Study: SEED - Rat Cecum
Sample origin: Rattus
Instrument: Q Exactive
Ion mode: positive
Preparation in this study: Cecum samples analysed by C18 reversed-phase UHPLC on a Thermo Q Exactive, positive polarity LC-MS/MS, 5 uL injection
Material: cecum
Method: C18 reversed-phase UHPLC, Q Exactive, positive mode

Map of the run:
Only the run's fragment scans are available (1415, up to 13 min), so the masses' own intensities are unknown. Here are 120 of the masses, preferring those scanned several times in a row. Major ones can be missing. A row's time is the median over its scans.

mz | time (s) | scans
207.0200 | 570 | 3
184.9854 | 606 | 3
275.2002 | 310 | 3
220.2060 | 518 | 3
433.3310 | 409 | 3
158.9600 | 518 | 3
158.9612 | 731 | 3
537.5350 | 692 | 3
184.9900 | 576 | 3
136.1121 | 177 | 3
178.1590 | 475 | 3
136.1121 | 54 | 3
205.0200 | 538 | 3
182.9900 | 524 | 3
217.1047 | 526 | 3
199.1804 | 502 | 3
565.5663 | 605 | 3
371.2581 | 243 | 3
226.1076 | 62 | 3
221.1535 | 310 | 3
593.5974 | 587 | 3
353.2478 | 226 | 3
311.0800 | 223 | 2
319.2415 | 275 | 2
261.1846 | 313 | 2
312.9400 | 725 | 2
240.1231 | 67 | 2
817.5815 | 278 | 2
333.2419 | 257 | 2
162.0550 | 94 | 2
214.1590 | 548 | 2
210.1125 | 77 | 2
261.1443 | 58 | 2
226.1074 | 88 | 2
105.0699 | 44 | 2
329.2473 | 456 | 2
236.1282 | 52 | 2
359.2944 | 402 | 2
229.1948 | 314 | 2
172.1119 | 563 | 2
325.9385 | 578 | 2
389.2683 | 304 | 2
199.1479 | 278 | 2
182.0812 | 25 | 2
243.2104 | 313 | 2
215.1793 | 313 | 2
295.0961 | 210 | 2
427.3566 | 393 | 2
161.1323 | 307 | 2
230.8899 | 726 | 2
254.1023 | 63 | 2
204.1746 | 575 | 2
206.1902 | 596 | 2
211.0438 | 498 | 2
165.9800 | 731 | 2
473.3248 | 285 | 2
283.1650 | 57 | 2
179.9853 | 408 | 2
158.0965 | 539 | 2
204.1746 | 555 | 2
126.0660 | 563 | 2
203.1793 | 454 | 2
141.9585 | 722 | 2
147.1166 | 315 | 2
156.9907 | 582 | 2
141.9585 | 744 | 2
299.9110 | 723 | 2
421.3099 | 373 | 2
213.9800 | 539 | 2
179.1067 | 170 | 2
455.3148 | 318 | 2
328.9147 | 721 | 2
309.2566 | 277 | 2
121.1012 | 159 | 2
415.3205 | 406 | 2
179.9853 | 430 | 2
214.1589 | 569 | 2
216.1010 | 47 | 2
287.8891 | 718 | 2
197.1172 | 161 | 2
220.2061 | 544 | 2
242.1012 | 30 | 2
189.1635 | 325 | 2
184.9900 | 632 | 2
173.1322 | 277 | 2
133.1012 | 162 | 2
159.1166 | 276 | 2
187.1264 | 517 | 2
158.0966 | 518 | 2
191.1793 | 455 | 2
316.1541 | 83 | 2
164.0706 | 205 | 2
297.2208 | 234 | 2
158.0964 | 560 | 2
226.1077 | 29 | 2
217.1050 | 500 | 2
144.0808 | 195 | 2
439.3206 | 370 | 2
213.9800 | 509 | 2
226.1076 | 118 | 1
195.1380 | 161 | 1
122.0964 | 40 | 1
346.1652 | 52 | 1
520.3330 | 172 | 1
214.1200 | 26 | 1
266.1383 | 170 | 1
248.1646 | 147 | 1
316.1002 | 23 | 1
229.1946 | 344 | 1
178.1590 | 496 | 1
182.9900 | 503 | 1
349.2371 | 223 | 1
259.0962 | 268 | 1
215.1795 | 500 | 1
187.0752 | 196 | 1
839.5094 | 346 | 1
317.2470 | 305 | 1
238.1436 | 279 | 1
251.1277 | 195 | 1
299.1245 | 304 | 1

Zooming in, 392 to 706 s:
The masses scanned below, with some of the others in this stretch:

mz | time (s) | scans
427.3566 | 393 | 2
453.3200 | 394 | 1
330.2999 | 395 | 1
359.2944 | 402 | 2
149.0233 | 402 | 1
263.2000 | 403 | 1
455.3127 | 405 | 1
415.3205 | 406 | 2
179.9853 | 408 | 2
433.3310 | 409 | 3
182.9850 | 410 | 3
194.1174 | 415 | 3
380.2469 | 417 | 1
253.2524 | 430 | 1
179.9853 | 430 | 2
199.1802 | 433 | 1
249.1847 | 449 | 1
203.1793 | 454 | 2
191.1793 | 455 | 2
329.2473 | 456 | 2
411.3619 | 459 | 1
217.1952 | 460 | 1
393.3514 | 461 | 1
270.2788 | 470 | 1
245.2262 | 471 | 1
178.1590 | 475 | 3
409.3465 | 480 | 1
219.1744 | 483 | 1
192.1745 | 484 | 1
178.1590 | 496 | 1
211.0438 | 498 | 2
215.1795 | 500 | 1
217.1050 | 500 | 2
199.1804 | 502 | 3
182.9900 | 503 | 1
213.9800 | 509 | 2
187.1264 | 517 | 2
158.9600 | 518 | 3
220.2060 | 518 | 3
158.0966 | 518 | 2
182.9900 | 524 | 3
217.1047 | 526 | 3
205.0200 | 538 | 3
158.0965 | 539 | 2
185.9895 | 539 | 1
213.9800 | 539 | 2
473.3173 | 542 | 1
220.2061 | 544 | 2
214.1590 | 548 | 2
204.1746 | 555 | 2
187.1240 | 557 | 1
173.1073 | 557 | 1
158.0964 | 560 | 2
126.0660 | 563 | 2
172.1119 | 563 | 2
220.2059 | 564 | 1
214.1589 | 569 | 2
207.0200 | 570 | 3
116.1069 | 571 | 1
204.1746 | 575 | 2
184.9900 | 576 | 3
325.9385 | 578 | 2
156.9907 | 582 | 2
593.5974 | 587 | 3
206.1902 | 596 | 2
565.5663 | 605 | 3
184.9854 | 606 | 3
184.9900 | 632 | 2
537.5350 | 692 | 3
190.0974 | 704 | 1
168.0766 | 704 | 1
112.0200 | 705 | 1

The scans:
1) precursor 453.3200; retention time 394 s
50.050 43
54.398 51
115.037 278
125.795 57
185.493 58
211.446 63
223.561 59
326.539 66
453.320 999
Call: Ion formula probably C24H46NaO6+. This scan alone may not settle the call.

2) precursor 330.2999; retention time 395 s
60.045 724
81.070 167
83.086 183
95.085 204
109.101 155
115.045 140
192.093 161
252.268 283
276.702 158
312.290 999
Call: C19H40NO3+; most likely C19H39NO3 as [M+H]+. No structure assigned.
Annotated peaks:
  60.045: C2H6NO+
  81.070: C6H9+
  83.086: C6H11+
  95.085: C7H11+
  109.101: C8H13+
  252.268: C17H34N+ (loss of C2H6O3)
  312.290: C19H38NO2+ (loss of H2O)

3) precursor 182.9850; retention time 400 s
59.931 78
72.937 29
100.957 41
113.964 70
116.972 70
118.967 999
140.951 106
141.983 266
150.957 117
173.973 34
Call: Reads as inorganic or metal-containing ion.

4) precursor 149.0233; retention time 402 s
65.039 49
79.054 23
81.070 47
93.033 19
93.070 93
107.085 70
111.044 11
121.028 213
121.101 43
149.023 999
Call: The ion is C8H5O3+.

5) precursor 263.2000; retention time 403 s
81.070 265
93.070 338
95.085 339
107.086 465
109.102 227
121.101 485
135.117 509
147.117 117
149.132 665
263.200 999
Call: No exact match. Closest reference: FA 18:3;O ([M+H-H2O]+ 277.2162), shifted by -14.0157 (-CH2). 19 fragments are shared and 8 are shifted. That gives C17H27O2+. Treat the relationship as a lead only.
Annotated peaks:
  81.070: C6H9+ (loss of C11H18O2)
  93.070: C7H9+ (loss of C10H18O2)
  95.085: C7H11+ (loss of C10H16O2)
  107.086: C8H11+ (loss of C9H16O2)
  109.102: C8H13+ (loss of C9H14O2)
  121.101: C9H13+ (loss of C8H14O2)
  135.117: C10H15+ (loss of C7H12O2)
  147.117: C11H15+ (loss of C6H12O2)
  149.132: C11H17+ (loss of C6H10O2)
  263.200: C17H27O2+ (precursor)

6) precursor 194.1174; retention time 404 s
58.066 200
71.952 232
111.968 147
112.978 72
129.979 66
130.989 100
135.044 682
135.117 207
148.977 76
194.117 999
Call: C11H16NO2+; most likely C11H16NO2 as [M]+. No structure assigned.
Structure candidates for C11H16NO2 [M]+, most likely first:
  (4-carboxyphenyl)methyl-trimethylazanium, C[N+](C)(C)Cc1ccc(C(=O)O)cc1 0.48
  (3-carboxyphenyl)methyl-trimethylazanium, C[N+](C)(C)Cc1cccc(C(=O)O)c1 0.03
  other 0.49
Annotated peaks:
  58.066: C3H8N+ (loss of C8H8O2)
  135.044: C8H7O2+ (loss of C3H9N)
  135.117: C10H15+ (loss of CHNO2)
  194.117: C11H16NO2+ (precursor)

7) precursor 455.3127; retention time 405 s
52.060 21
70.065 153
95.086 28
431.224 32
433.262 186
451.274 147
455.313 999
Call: Low-mass fragments fit 95.086 C7H11+, 70.065 C4H8N+. Commonly read as 70.065 (proline immonium), though other structures fit. Formula: undetermined. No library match.

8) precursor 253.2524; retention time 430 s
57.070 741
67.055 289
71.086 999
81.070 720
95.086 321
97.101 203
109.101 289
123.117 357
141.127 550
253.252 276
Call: The ion is C17H33O+. Class: Fatty Acyls.
Annotated peaks:
  57.070: C4H9+ (loss of C13H24O)
  67.055: C5H7+ (loss of C12H26O)
  71.086: C5H11+ (loss of C12H22O)
  81.070: C6H9+ (loss of C11H24O)
  95.086: C7H11+ (loss of C10H22O)
  97.101: C7H13+ (loss of C10H20O)
  109.101: C8H13+ (loss of C9H20O)
  123.117: C9H15+ (loss of C8H18O)
  141.127: C9H17O+ (loss of C8H16)
  253.252: C17H33O+ (precursor)

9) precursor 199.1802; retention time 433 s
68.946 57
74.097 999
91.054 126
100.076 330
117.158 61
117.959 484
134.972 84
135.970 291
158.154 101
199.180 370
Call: C11H23N2O+; most likely C11H22N2O as [M+H]+. No structure assigned. Class: Organic carbonic acids and derivatives.
Structure candidates for C11H22N2O [M+H]+, most likely first:
  3-cyclohexyl-1,1-diethylurea, CCN(CC)C(=O)NC1CCCCC1 0.38
  other 0.62
Annotated peaks:
  74.097: C4H12N+ (loss of C7H11NO)
  91.054: C7H7+
  100.076: C5H10NO+ (loss of C6H13N)
  158.154: C9H20NO+ (loss of C2H3N)
  199.180: C11H23N2O+ (precursor)

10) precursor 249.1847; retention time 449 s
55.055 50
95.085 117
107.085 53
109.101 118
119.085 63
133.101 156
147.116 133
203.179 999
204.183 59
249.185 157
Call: C16H25O2+; most likely C16H24O2 as [M+H]+. No structure assigned.
Annotated peaks:
  55.055: C4H7+ (loss of C12H18O2)
  95.085: C7H11+ (loss of C9H14O2)
  107.085: C8H11+ (loss of C8H14O2)
  109.101: C8H13+ (loss of C8H12O2)
  119.085: C9H11+ (loss of C7H14O2)
  133.101: C10H13+ (loss of C6H12O2)
  147.116: C11H15+ (loss of C5H10O2)
  203.179: C15H23+ (loss of CH2O2)
  249.185: C16H25O2+ (precursor)

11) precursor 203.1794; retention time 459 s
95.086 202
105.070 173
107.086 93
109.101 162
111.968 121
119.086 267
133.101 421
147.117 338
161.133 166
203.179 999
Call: The ion is C15H23+.
Annotated peaks:
  95.086: C7H11+ (loss of C8H12)
  105.070: C8H9+ (loss of C7H14)
  107.086: C8H11+ (loss of C7H12)
  109.101: C8H13+ (loss of C7H10)
  119.086: C9H11+ (loss of C6H12)
  133.101: C10H13+ (loss of C5H10)
  147.117: C11H15+ (loss of C4H8)
  161.133: C12H17+ (loss of C3H6)
  203.179: C15H23+ (precursor)

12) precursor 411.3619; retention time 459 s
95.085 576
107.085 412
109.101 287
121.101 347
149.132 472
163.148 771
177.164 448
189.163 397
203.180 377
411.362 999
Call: The ion is C29H47O+.
Annotated peaks:
  95.085: C7H11+
  107.085: C8H11+
  109.101: C8H13+
  121.101: C9H13+
  149.132: C11H17+
  163.148: C12H19+
  177.164: C13H21+
  189.163: C14H21+
  203.180: C15H23+
  411.362: C29H47O+ (precursor)

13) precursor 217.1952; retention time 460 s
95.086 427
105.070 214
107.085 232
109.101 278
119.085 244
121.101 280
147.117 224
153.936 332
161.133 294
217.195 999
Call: The ion is C16H25+.
Annotated peaks:
  95.086: C7H11+ (loss of C9H14)
  105.070: C8H9+ (loss of C8H16)
  107.085: C8H11+ (loss of C8H14)
  109.101: C8H13+ (loss of C8H12)
  119.085: C9H11+ (loss of C7H14)
  121.101: C9H13+ (loss of C7H12)
  147.117: C11H15+ (loss of C5H10)
  161.133: C12H17+ (loss of C4H8)
  217.195: C16H25+ (precursor)

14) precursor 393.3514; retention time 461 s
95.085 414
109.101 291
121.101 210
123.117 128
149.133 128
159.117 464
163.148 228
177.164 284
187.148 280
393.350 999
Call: The ion is C29H45+.
Annotated peaks:
  95.085: C7H11+
  109.101: C8H13+
  121.101: C9H13+
  123.117: C9H15+
  149.133: C11H17+
  159.117: C12H15+
  163.148: C12H19+
  177.164: C13H21+
  187.148: C14H19+
  393.350: C29H45+ (precursor)

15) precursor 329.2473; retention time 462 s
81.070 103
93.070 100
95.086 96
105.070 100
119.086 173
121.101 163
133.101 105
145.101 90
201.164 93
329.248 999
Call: The ion is C22H33O2+. Class: Fatty Acyls.
Annotated peaks:
  81.070: C6H9+
  93.070: C7H9+
  95.086: C7H11+
  105.070: C8H9+
  119.086: C9H11+
  121.101: C9H13+
  133.101: C10H13+ (loss of C12H20O2)
  145.101: C11H13+ (loss of C11H20O2)
  201.164: C15H21+ (loss of C7H12O2)
  329.248: C22H33O2+ (precursor)

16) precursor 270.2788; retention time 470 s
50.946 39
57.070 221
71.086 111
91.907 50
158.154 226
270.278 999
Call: C17H36NO+; most likely C17H35NO as [M+H]+. No structure assigned.
Structure candidates for C17H35NO [M+H]+, most likely first:
  N,N-bis(2-ethylhexyl)formamide, CCCCC(CC)CN(C=O)CC(CC)CCCC 0.28
  N,N-dioctylformamide, CCCCCCCCN(C=O)CCCCCCCC 0.06
  N-octylnonanamide, CCCCCCCCNC(=O)CCCCCCCC 0.04
  other 0.62
Annotated peaks:
  57.070: C4H9+
  71.086: C5H11+ (loss of C12H25NO)
  158.154: C9H20NO+ (loss of C8H16)
  270.278: C17H36NO+ (precursor)

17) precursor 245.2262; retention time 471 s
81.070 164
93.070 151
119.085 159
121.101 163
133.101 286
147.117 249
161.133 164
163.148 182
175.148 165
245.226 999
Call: The ion is C18H29+.
Annotated peaks:
  81.070: C6H9+ (loss of C12H20)
  93.070: C7H9+ (loss of C11H20)
  119.085: C9H11+ (loss of C9H18)
  121.101: C9H13+ (loss of C9H16)
  133.101: C10H13+ (loss of C8H16)
  147.117: C11H15+ (loss of C7H14)
  161.133: C12H17+ (loss of C6H12)
  163.148: C12H19+ (loss of C6H10)
  175.148: C13H19+ (loss of C5H10)
  245.226: C18H29+ (precursor)

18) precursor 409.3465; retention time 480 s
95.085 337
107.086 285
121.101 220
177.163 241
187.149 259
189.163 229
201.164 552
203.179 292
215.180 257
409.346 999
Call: The ion is C29H45O+.
Annotated peaks:
  95.085: C7H11+
  107.086: C8H11+
  121.101: C9H13+
  177.163: C13H21+
  187.149: C14H19+
  189.163: C14H21+
  201.164: C15H21+
  203.179: C15H23+
  215.180: C16H23+ (loss of C13H22O)
  409.346: C29H45O+ (precursor)

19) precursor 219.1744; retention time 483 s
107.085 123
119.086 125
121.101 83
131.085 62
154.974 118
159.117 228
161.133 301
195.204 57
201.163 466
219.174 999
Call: The ion is C15H23O+.
Annotated peaks:
  107.085: C8H11+ (loss of C7H12O)
  119.086: C9H11+ (loss of C6H12O)
  121.101: C9H13+ (loss of C6H10O)
  131.085: C10H11+ (loss of C5H12O)
  159.117: C12H15+ (loss of C3H8O)
  161.133: C12H17+ (loss of C3H6O)
  201.163: C15H21+ (loss of H2O)
  219.174: C15H23O+ (precursor)

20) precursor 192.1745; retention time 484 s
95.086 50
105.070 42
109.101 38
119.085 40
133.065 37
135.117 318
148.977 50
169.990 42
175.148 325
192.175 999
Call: The ion is C13H22N+.
Annotated peaks:
  95.086: C7H11+ (loss of C6H11N)
  105.070: C8H9+ (loss of C5H13N)
  109.101: C8H13+ (loss of C5H9N)
  119.085: C9H11+ (loss of C4H11N)
  135.117: C10H15+ (loss of C3H7N)
  175.148: C13H19+ (loss of NH3)
  192.175: C13H22N+ (precursor)

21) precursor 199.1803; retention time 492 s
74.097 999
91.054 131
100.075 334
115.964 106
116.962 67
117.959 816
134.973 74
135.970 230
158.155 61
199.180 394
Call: C11H23N2O+; most likely C11H22N2O as [M+H]+. No structure assigned.
Structure candidates for C11H22N2O [M+H]+, most likely first:
  3-cyclohexyl-1,1-diethylurea, CCN(CC)C(=O)NC1CCCCC1 0.38
  other 0.62
Annotated peaks:
  74.097: C4H12N+ (loss of C7H11NO)
  91.054: C7H7+
  100.075: C5H10NO+ (loss of C6H13N)
  199.180: C11H23N2O+ (precursor)

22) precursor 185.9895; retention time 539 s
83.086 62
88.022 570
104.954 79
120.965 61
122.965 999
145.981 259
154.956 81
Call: Reads as inorganic or metal-containing ion.

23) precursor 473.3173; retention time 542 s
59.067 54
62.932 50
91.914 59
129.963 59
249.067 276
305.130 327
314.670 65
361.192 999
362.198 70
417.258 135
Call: C29H46O3P+; most likely C29H45O3P as [M+H]+. No structure assigned. Class: Benzene and substituted derivatives.
Structure candidates for C29H45O3P [M+H]+, most likely first:
  CC(C)(C)c1ccc(OP(C)(=O)Oc2ccc(C(C)(C)C)cc2C(C)(C)C)c(C(C)(C)C)c1 0.25
  bis(2,4-ditert-butylphenyl) methyl phosphite, COP(Oc1ccc(C(C)(C)C)cc1C(C)(C)C)Oc1ccc(C(C)(C)C)cc1C(C)(C)C 0.14
  Cc1cc(C(C)(C)C)c(OP(O)Oc2ccc(C(C)(C)C)cc2C(C)(C)C)c(C(C)(C)C)c1 0.11
  other 0.50
Annotated peaks:
  249.067: C13H14O3P+
  305.130: C17H22O3P+ (loss of C12H24)
  361.192: C21H30O3P+ (loss of C8H16)

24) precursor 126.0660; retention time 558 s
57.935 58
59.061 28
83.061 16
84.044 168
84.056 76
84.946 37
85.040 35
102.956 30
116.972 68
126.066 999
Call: C5H8N3O+; most likely C5H7N3O as [M+H]+. No structure assigned.
Structure candidates for C5H7N3O [M+H]+, most likely first:
  2-amino-4-hydroxy-6-methylpyrimidine, Cc1cc(O)nc(N)n1 0.48
  other 0.52
Annotated peaks:
  59.061: C2H7N2+ (loss of C3HNO)
  83.061: C4H7N2+ (loss of HNCO)
  84.044: C4H6NO+ (loss of CH2N2)
  84.056: C3H6N3+ (loss of C2H2O)
  85.040: C3H5N2O+ (loss of C2H3N)
  126.066: C5H8N3O+ (precursor)

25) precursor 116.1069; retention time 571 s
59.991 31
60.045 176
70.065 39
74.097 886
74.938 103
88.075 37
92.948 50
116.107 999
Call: The ion is C6H14NO+.
Annotated peaks:
  60.045: C2H6NO+ (loss of C4H8)
  70.065: C4H8N+ (loss of C2H6O)
  74.097: C4H12N+ (loss of C2H2O)
  88.075: C4H10NO+ (loss of C2H4)
  116.107: C6H14NO+ (precursor)

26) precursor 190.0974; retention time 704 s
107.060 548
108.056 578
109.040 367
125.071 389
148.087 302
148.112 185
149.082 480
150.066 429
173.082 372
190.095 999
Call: C10H12N3O+; most likely C10H11N3O as [M+H]+. No structure assigned. Class: Diazines.
Structure candidates for C10H11N3O [M+H]+, most likely first:
  Cc1cc(C)n2c(=O)cc(C)nc2n1 (in silico) 0.15
  Cc1cc(=O)n2c3c(nc2[nH]1)CCC3 0.04
  other 0.81
Annotated peaks:
  107.060: C6H7N2+ (loss of C4H5NO)
  108.056: C5H6N3+ (loss of C5H6O)
  109.040: C5H5N2O+ (loss of C5H7N)
  125.071: C6H9N2O+ (loss of C4H3N)
  148.087: C8H10N3+ (loss of C2H2O)
  150.066: C7H8N3O+ (loss of C3H4)

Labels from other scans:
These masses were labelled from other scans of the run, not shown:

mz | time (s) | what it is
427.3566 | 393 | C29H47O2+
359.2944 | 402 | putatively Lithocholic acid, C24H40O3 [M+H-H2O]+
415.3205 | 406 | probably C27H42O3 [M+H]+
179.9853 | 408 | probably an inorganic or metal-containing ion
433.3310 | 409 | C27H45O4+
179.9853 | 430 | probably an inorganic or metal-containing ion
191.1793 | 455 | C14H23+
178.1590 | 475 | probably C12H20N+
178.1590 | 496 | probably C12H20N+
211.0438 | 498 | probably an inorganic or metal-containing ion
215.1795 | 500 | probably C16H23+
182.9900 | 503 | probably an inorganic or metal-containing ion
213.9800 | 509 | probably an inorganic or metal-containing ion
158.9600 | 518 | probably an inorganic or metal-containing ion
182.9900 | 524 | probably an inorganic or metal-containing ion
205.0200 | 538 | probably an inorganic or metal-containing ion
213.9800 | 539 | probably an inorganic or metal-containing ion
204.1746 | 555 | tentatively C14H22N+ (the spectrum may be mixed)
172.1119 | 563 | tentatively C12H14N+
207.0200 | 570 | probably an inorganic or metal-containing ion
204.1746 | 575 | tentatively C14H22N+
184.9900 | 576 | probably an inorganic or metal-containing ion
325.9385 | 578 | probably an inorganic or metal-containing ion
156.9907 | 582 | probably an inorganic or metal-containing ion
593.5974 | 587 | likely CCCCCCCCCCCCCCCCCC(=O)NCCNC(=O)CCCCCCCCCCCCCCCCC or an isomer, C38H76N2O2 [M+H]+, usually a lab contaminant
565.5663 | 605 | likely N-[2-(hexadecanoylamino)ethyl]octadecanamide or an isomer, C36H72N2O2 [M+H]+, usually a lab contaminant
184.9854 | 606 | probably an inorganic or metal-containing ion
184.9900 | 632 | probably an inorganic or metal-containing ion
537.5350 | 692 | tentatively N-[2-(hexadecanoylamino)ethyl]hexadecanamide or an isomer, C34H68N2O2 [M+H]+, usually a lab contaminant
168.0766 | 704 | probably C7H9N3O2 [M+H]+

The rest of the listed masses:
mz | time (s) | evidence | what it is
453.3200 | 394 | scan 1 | tentatively C24H46NaO6+
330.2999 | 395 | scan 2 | probably C19H39NO3 [M+H]+
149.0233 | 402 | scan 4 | probably C8H5O3+
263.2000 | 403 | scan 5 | C17H27O2+
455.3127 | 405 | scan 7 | no label
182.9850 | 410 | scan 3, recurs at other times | probably an inorganic or metal-containing ion (perhaps background, or a peak's tail)
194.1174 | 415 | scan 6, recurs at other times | probably C11H16NO2 [M]+ (perhaps background, or a peak's tail)
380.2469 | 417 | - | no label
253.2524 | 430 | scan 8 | C17H33O+
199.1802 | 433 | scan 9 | probably C11H22N2O [M+H]+
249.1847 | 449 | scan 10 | probably C16H24O2 [M+H]+
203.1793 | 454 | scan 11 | C15H23+
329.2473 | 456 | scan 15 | C22H33O2+
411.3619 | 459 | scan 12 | C29H47O+
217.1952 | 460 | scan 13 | C16H25+
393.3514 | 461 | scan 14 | C29H45+
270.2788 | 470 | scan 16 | probably C17H35NO [M+H]+
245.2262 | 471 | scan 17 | C18H29+
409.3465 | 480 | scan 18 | C29H45O+
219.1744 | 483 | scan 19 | C15H23O+
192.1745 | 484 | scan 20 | C13H22N+
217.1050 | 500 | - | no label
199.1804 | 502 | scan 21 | probably C11H22N2O [M+H]+
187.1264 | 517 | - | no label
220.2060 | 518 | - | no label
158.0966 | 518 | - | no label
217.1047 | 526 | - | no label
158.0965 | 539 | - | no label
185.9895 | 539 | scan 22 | probably an inorganic or metal-containing ion
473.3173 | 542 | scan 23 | probably C29H45O3P [M+H]+
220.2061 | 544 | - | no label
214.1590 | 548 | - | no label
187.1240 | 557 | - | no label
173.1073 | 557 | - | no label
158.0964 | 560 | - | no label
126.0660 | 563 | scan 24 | probably C5H7N3O [M+H]+
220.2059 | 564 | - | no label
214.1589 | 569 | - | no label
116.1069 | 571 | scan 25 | C6H14NO+
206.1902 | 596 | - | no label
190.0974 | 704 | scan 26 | probably C10H11N3O [M+H]+
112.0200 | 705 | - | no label